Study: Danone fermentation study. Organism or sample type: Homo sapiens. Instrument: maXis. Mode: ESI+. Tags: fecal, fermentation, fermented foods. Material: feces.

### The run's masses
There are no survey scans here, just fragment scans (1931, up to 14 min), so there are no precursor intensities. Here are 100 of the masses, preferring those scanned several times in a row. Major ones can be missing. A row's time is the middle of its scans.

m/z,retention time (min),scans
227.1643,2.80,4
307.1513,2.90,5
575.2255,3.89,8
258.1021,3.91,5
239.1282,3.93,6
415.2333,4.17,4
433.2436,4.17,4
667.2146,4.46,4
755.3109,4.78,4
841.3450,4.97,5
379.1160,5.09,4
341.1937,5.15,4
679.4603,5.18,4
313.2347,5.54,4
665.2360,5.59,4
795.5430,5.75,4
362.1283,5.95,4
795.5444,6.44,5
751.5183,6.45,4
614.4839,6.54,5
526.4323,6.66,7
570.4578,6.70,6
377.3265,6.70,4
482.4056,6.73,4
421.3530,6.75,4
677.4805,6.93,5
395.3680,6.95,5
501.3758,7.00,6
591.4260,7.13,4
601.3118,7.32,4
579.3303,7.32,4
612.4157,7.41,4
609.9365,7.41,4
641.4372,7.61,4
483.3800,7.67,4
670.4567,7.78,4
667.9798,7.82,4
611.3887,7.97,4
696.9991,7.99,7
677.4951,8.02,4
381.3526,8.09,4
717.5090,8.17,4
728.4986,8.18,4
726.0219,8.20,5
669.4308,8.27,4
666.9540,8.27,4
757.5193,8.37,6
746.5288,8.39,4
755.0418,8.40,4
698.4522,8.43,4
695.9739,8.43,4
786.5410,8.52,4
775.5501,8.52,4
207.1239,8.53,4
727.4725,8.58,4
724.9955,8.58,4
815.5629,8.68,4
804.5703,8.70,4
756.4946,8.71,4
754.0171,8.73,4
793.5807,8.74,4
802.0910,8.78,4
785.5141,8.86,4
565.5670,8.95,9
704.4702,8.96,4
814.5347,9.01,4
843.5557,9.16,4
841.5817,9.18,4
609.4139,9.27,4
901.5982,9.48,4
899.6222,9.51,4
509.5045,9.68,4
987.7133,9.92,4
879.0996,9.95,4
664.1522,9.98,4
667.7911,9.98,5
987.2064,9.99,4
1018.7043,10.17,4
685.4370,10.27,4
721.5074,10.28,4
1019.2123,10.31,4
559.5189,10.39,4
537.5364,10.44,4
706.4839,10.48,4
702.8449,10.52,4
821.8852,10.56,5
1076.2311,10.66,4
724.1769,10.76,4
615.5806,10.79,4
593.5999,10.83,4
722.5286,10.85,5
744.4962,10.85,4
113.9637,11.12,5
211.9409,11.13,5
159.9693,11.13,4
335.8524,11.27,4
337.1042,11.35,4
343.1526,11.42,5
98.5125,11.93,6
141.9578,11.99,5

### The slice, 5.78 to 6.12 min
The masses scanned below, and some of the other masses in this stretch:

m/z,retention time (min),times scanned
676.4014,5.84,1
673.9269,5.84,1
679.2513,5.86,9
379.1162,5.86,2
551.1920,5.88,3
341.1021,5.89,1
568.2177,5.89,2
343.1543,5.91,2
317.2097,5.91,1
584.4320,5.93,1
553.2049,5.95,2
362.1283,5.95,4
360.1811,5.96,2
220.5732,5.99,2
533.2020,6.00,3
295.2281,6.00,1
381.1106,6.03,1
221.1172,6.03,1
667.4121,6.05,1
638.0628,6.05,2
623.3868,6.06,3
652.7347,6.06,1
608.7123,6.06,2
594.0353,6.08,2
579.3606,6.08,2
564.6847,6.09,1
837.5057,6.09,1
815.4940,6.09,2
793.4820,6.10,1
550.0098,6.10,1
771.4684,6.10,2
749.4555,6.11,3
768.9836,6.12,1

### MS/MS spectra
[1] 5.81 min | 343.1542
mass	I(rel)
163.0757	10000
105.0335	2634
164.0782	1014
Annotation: Likely Di(propylene glycol) dibenzoate, CC(COCC(C)OC(=O)c1ccccc1)OC(=O)c1ccccc1 or a close isomer (C20H22O5, [M+H]+). Estimated probability 0.84. Class: Benzene and substituted derivatives.
Peaks: 105.0335: C7H5O+; 163.0757: C10H11O2+
Chance of each structure for C20H22O5 [M+H]+: Di(propylene glycol) dibenzoate, CC(COCC(C)OC(=O)c1ccccc1)OC(=O)c1ccccc1 (0.34); 2-(2-benzoyloxypropoxy)propyl benzoate, CC(COC(=O)c1ccccc1)OCC(C)OC(=O)c1ccccc1 (0.11); 3-(3-benzoyloxypropoxy)propyl benzoate, O=C(OCCCOCCCOC(=O)c1ccccc1)c1ccccc1 (0.10); 2-(1-benzoyloxypropan-2-yloxy)propyl benzoate, CC(COC(=O)c1ccccc1)OC(C)COC(=O)c1ccccc1 (0.09); something else (0.36)

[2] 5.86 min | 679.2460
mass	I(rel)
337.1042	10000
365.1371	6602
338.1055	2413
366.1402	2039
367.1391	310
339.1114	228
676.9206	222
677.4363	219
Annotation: Tentative formulas, best first: C33H40N2NaO12+ 0.10.

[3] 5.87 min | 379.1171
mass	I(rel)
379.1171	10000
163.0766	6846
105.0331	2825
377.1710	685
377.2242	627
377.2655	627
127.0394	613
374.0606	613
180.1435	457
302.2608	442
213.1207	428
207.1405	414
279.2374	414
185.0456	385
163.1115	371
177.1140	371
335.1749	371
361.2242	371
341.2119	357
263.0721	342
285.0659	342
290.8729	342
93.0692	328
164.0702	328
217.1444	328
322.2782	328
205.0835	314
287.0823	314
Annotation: Ion formula probably C20H20NaO6+. A better scan would help confirm this.

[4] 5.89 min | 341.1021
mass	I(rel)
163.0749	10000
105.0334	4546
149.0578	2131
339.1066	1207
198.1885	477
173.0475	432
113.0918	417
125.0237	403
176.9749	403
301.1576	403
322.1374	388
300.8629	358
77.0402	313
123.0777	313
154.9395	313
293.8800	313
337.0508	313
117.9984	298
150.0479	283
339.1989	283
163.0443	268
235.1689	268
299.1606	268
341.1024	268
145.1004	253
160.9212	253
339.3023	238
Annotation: Ion formula probably C19H17O6+. A better scan would help confirm this. Estimated probability 0.84.
Peaks: 105.0334: C7H5O+; 125.0237: C6H5O3+; 163.0749: C10H11O2+; 341.1024: C19H17O6+ (precursor)

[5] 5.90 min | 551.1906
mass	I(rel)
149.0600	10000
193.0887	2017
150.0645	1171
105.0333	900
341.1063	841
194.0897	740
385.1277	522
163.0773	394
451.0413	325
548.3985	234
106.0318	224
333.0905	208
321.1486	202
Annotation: Ion C30H31O10+, likely [M+H]+ of C30H30O10; structure open. A better scan would help confirm this. Estimated probability 0.79.
Peaks: 105.0333: C7H5O+; 149.0600: C9H9O2+; 385.1277: C21H21O7+
Chance of each structure for C30H30O10 [M+H]+: O=C(OCCOCCOC(=O)c1ccccc1C(=O)OCCOCCOC(=O)c1ccccc1)c1ccccc1 (in silico) (0.14); something else (0.86)

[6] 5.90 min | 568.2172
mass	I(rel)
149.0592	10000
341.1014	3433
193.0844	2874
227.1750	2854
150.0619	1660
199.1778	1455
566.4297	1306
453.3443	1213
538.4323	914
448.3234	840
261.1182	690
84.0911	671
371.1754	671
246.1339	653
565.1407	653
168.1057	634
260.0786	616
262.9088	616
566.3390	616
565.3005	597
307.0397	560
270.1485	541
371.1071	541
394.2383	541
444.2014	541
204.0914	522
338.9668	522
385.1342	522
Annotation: Comes out with scan 5, and together they fit one molecule, C30H30O10, as [M+H]+ there and [M+NH4]+ here. So this ion is probably C30H34NO10+.
Peaks: 149.0592: C9H9O2+; 246.1339: C11H20NO5+; 270.1485: C17H20NO2+; 341.1014: C19H17O6+; 444.2014: C24H30NO7+
Chance of each structure for C30H30O10 [M+NH4]+: O=C(OCCOCCOC(=O)c1ccccc1C(=O)OCCOCCOC(=O)c1ccccc1)c1ccccc1 (in silico) (0.14); O=C(OCCOCCOC(=O)c1ccc(C(=O)OCCOCCOC(=O)c2ccccc2)cc1)c1ccccc1 (in silico) (0.05); something else (0.81)

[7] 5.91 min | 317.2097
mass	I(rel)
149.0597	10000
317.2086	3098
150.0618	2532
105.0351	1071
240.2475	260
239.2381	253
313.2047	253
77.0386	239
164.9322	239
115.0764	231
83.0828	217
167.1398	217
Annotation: Ion formula probably C18H30NaO3+. A better scan would help confirm this. Estimated probability 0.81.
Peaks: 149.0597: C9H9O2+; 317.2086: C18H30NaO3+ (precursor)

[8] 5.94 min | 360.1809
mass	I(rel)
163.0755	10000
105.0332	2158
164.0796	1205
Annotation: Appears at about the same time as scan 1, and the two masses fit one molecule, C20H22O5, as [M+H]+ there and [M+NH4]+ here. [M+NH4]+ of C20H22O5; best candidate, uncertain: Di(propylene glycol) dibenzoate, CC(COCC(C)OC(=O)c1ccccc1)OC(=O)c1ccccc1. Estimated probability 0.51. Class: Benzene and substituted derivatives.
Peaks: 105.0332: C7H5O+; 163.0755: C10H11O2+
Chance of each structure for C20H22O5 [M+NH4]+: Di(propylene glycol) dibenzoate, CC(COCC(C)OC(=O)c1ccccc1)OC(=O)c1ccccc1 (0.51); 2-(2-benzoyloxypropoxy)propyl benzoate, CC(COC(=O)c1ccccc1)OCC(C)OC(=O)c1ccccc1 (0.14); 2-(1-benzoyloxypropan-2-yloxy)propyl benzoate, CC(COC(=O)c1ccccc1)OC(C)COC(=O)c1ccccc1 (0.06); 3-(3-benzoyloxypropoxy)propyl benzoate, O=C(OCCCOCCCOC(=O)c1ccccc1)c1ccccc1 (0.04); something else (0.25)

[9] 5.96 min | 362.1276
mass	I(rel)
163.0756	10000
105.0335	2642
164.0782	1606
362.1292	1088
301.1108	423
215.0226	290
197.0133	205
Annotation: Not annotated.

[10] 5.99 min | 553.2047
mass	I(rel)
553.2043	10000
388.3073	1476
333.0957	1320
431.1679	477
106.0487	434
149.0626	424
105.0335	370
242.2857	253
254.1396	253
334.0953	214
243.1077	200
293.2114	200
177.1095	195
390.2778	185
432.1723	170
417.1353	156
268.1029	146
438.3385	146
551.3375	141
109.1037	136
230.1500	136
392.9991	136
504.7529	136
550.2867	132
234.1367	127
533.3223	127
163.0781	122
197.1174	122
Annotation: Ion formula probably C28H34NaO10+. A better scan would help confirm this.

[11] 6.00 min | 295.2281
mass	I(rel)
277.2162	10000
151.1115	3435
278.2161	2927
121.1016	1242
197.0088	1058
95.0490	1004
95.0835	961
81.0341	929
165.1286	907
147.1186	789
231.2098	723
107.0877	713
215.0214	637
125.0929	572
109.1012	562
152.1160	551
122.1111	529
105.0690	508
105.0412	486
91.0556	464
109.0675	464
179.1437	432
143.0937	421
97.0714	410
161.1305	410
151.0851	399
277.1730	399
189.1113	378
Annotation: Ion formula C18H31O3+; adduct and structure open. A better scan would help confirm this. Estimated probability 0.97.
Peaks: 81.0341: C5H5O+; 95.0490: C6H7O+; 105.0690: C8H9+; 109.1012: C8H13+; 121.1016: C9H13+; 151.1115: C10H15O+; 179.1437: C12H19O+; 231.2098: C17H27+ loss of CH2O2 + H2O; 277.2162: C18H29O2+ loss of H2O

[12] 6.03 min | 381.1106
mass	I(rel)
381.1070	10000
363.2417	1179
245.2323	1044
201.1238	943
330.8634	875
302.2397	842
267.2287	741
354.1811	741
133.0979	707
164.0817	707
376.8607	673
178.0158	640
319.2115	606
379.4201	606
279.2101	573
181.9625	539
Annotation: Ion formula probably C20H22KO5+. Another ion of the same compound would help confirm this.

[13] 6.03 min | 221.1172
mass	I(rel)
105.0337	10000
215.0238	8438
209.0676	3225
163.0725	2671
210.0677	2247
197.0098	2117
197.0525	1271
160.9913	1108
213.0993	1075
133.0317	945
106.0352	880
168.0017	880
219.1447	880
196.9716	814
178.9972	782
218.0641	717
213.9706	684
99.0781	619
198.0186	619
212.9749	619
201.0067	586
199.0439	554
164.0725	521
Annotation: Ion formula probably C13H17O3+. A better scan would help confirm this. Some main peaks are unassigned, so the spectrum may be mixed.

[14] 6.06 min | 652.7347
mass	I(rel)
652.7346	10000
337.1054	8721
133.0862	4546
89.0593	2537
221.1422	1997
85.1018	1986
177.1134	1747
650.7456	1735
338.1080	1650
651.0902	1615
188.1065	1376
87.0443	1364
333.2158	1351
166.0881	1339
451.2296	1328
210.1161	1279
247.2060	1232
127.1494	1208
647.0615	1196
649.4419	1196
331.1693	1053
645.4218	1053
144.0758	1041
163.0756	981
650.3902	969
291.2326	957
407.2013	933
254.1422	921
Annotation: Low-mass fragments fit 144.0758 C5H10N3O2+, 133.0862 C6H13O3+, 89.0593 C4H9O2+, 87.0443 C4H7O2+, 85.1018 C6H13+.

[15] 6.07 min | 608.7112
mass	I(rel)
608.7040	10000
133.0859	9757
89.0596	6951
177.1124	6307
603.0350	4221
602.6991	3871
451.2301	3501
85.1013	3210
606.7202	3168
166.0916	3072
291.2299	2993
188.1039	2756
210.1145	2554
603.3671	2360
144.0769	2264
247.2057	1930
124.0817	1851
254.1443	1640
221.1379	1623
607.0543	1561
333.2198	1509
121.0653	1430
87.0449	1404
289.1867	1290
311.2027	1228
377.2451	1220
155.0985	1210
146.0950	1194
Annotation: Low-mass fragments fit 133.0859 C6H13O3+, 121.0653 C8H9O+, 89.0596 C4H9O2+, 87.0449 C4H7O2+, 85.1013 C6H13+.

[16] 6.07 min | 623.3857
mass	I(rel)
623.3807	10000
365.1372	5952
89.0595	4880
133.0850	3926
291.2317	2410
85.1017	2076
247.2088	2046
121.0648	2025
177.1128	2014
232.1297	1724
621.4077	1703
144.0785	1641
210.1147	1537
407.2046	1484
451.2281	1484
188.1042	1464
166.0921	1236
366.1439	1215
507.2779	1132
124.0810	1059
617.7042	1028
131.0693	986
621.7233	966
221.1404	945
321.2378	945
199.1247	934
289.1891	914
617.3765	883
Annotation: Low-mass fragments fit 121.0648 C8H9O+, 89.0595 C4H9O2+, 85.1017 C6H13+.

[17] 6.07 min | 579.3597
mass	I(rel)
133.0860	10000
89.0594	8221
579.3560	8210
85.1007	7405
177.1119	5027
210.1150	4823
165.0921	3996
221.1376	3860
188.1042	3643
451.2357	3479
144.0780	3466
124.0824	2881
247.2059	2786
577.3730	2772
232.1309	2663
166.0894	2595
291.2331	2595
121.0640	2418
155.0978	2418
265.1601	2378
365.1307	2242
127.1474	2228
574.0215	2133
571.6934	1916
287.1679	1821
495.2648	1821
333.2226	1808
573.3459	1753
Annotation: Low-mass fragments fit 133.0860 C6H13O3+, 127.1474 C9H19+, 89.0594 C4H9O2+, 85.1007 C6H13+.

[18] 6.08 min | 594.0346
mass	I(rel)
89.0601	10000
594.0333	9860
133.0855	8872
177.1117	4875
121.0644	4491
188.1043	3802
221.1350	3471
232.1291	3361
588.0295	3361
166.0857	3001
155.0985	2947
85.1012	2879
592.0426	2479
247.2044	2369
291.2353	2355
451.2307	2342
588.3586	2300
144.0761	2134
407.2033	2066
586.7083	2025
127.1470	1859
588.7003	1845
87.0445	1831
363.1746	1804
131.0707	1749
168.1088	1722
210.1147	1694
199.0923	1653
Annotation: Low-mass fragments fit 144.0761 C5H10N3O2+, 131.0707 C6H11O3+, 89.0601 C4H9O2+, 87.0445 C4H7O2+, 85.1012 C6H13+.

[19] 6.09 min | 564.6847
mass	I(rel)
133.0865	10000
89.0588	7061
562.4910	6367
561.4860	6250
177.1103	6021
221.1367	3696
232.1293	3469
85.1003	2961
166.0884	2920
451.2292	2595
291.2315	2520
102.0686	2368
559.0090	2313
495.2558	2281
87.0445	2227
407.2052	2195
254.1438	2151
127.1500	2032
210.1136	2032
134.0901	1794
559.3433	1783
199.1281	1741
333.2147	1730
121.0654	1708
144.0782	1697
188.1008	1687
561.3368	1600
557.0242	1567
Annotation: Low-mass fragments fit 133.0865 C6H13O3+, 121.0654 C8H9O+, 89.0588 C4H9O2+, 87.0445 C4H7O2+, 85.1003 C6H13+.

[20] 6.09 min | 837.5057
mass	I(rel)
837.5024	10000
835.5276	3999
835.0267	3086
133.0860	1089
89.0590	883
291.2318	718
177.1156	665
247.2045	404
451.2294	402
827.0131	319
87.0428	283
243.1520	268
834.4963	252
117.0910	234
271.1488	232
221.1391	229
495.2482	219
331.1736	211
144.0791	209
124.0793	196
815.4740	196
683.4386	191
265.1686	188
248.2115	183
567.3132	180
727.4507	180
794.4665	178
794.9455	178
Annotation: Low-mass fragments fit 133.0860 C6H13O3+, 117.0910 C6H13O2+, 89.0590 C4H9O2+.

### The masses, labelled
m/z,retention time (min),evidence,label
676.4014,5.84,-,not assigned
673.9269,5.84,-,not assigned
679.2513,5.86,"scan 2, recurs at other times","not assigned (perhaps background, or a peak's tail)"
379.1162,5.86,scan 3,tentatively C20H20NaO6+
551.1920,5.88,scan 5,probably C30H30O10 [M+H]+
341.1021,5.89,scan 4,tentatively C19H17O6+
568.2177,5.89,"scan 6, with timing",probably [M+NH4]+ of the molecule that gives 551.1920 (C30H30O10)
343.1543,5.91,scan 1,"likely Di(propylene glycol) dibenzoate or an isomer, C20H22O5 [M+H]+, usually a lab contaminant"
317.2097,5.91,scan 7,tentatively C18H30NaO3+
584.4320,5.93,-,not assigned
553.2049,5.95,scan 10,tentatively C28H34NaO10+
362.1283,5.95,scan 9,not assigned
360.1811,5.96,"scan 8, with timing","probably [M+NH4]+ of the molecule that gives 343.1543 (likely Di(propylene glycol) dibenzoate or an isomer), usually a lab contaminant"
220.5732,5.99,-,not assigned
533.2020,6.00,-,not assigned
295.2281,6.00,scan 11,probably C18H31O3+
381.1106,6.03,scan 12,tentatively C20H22KO5+
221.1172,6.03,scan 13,tentatively C13H17O3+ (the spectrum may be mixed)
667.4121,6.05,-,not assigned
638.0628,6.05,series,"likely a PEG-type polymer or detergent, one of a series 44.026 Da apart in neutral mass"
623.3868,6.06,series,"likely a PEG-type polymer or detergent, one of a series 44.026 Da apart in neutral mass"
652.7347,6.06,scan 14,not assigned
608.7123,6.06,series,"likely a PEG-type polymer or detergent, one of a series 44.026 Da apart in neutral mass"
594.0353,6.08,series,"likely a PEG-type polymer or detergent, one of a series 44.026 Da apart in neutral mass"
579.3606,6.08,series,"likely a PEG-type polymer or detergent, one of a series 44.026 Da apart in neutral mass"
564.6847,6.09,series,"likely a PEG-type polymer or detergent, one of a series 44.026 Da apart in neutral mass"
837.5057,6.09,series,"likely a PEG-type polymer or detergent, one of a series 44.026 Da apart in neutral mass"
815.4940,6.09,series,"likely a PEG-type polymer or detergent, one of a series 44.026 Da apart in neutral mass"
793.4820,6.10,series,"likely a PEG-type polymer or detergent, one of a series 44.026 Da apart in neutral mass"
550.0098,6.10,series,"likely a PEG-type polymer or detergent, one of a series 44.026 Da apart in neutral mass"
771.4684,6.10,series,"likely a PEG-type polymer or detergent, one of a series 44.026 Da apart in neutral mass"
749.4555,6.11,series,"likely a PEG-type polymer or detergent, one of a series 44.026 Da apart in neutral mass"
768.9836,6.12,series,"likely a PEG-type polymer or detergent, one of a series 44.026 Da apart in neutral mass"

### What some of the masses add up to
- At 5.88 min, 2 masses probably come from one molecule, C30H30O10: 551.1920 [M+H]+ and 568.2177 [M+NH4]+.
- At 5.91 min, 2 masses probably come from one molecule, likely Di(propylene glycol) dibenzoate or an isomer (C20H22O5), usually a lab contaminant: 343.1543 [M+H]+ and 360.1811 [M+NH4]+.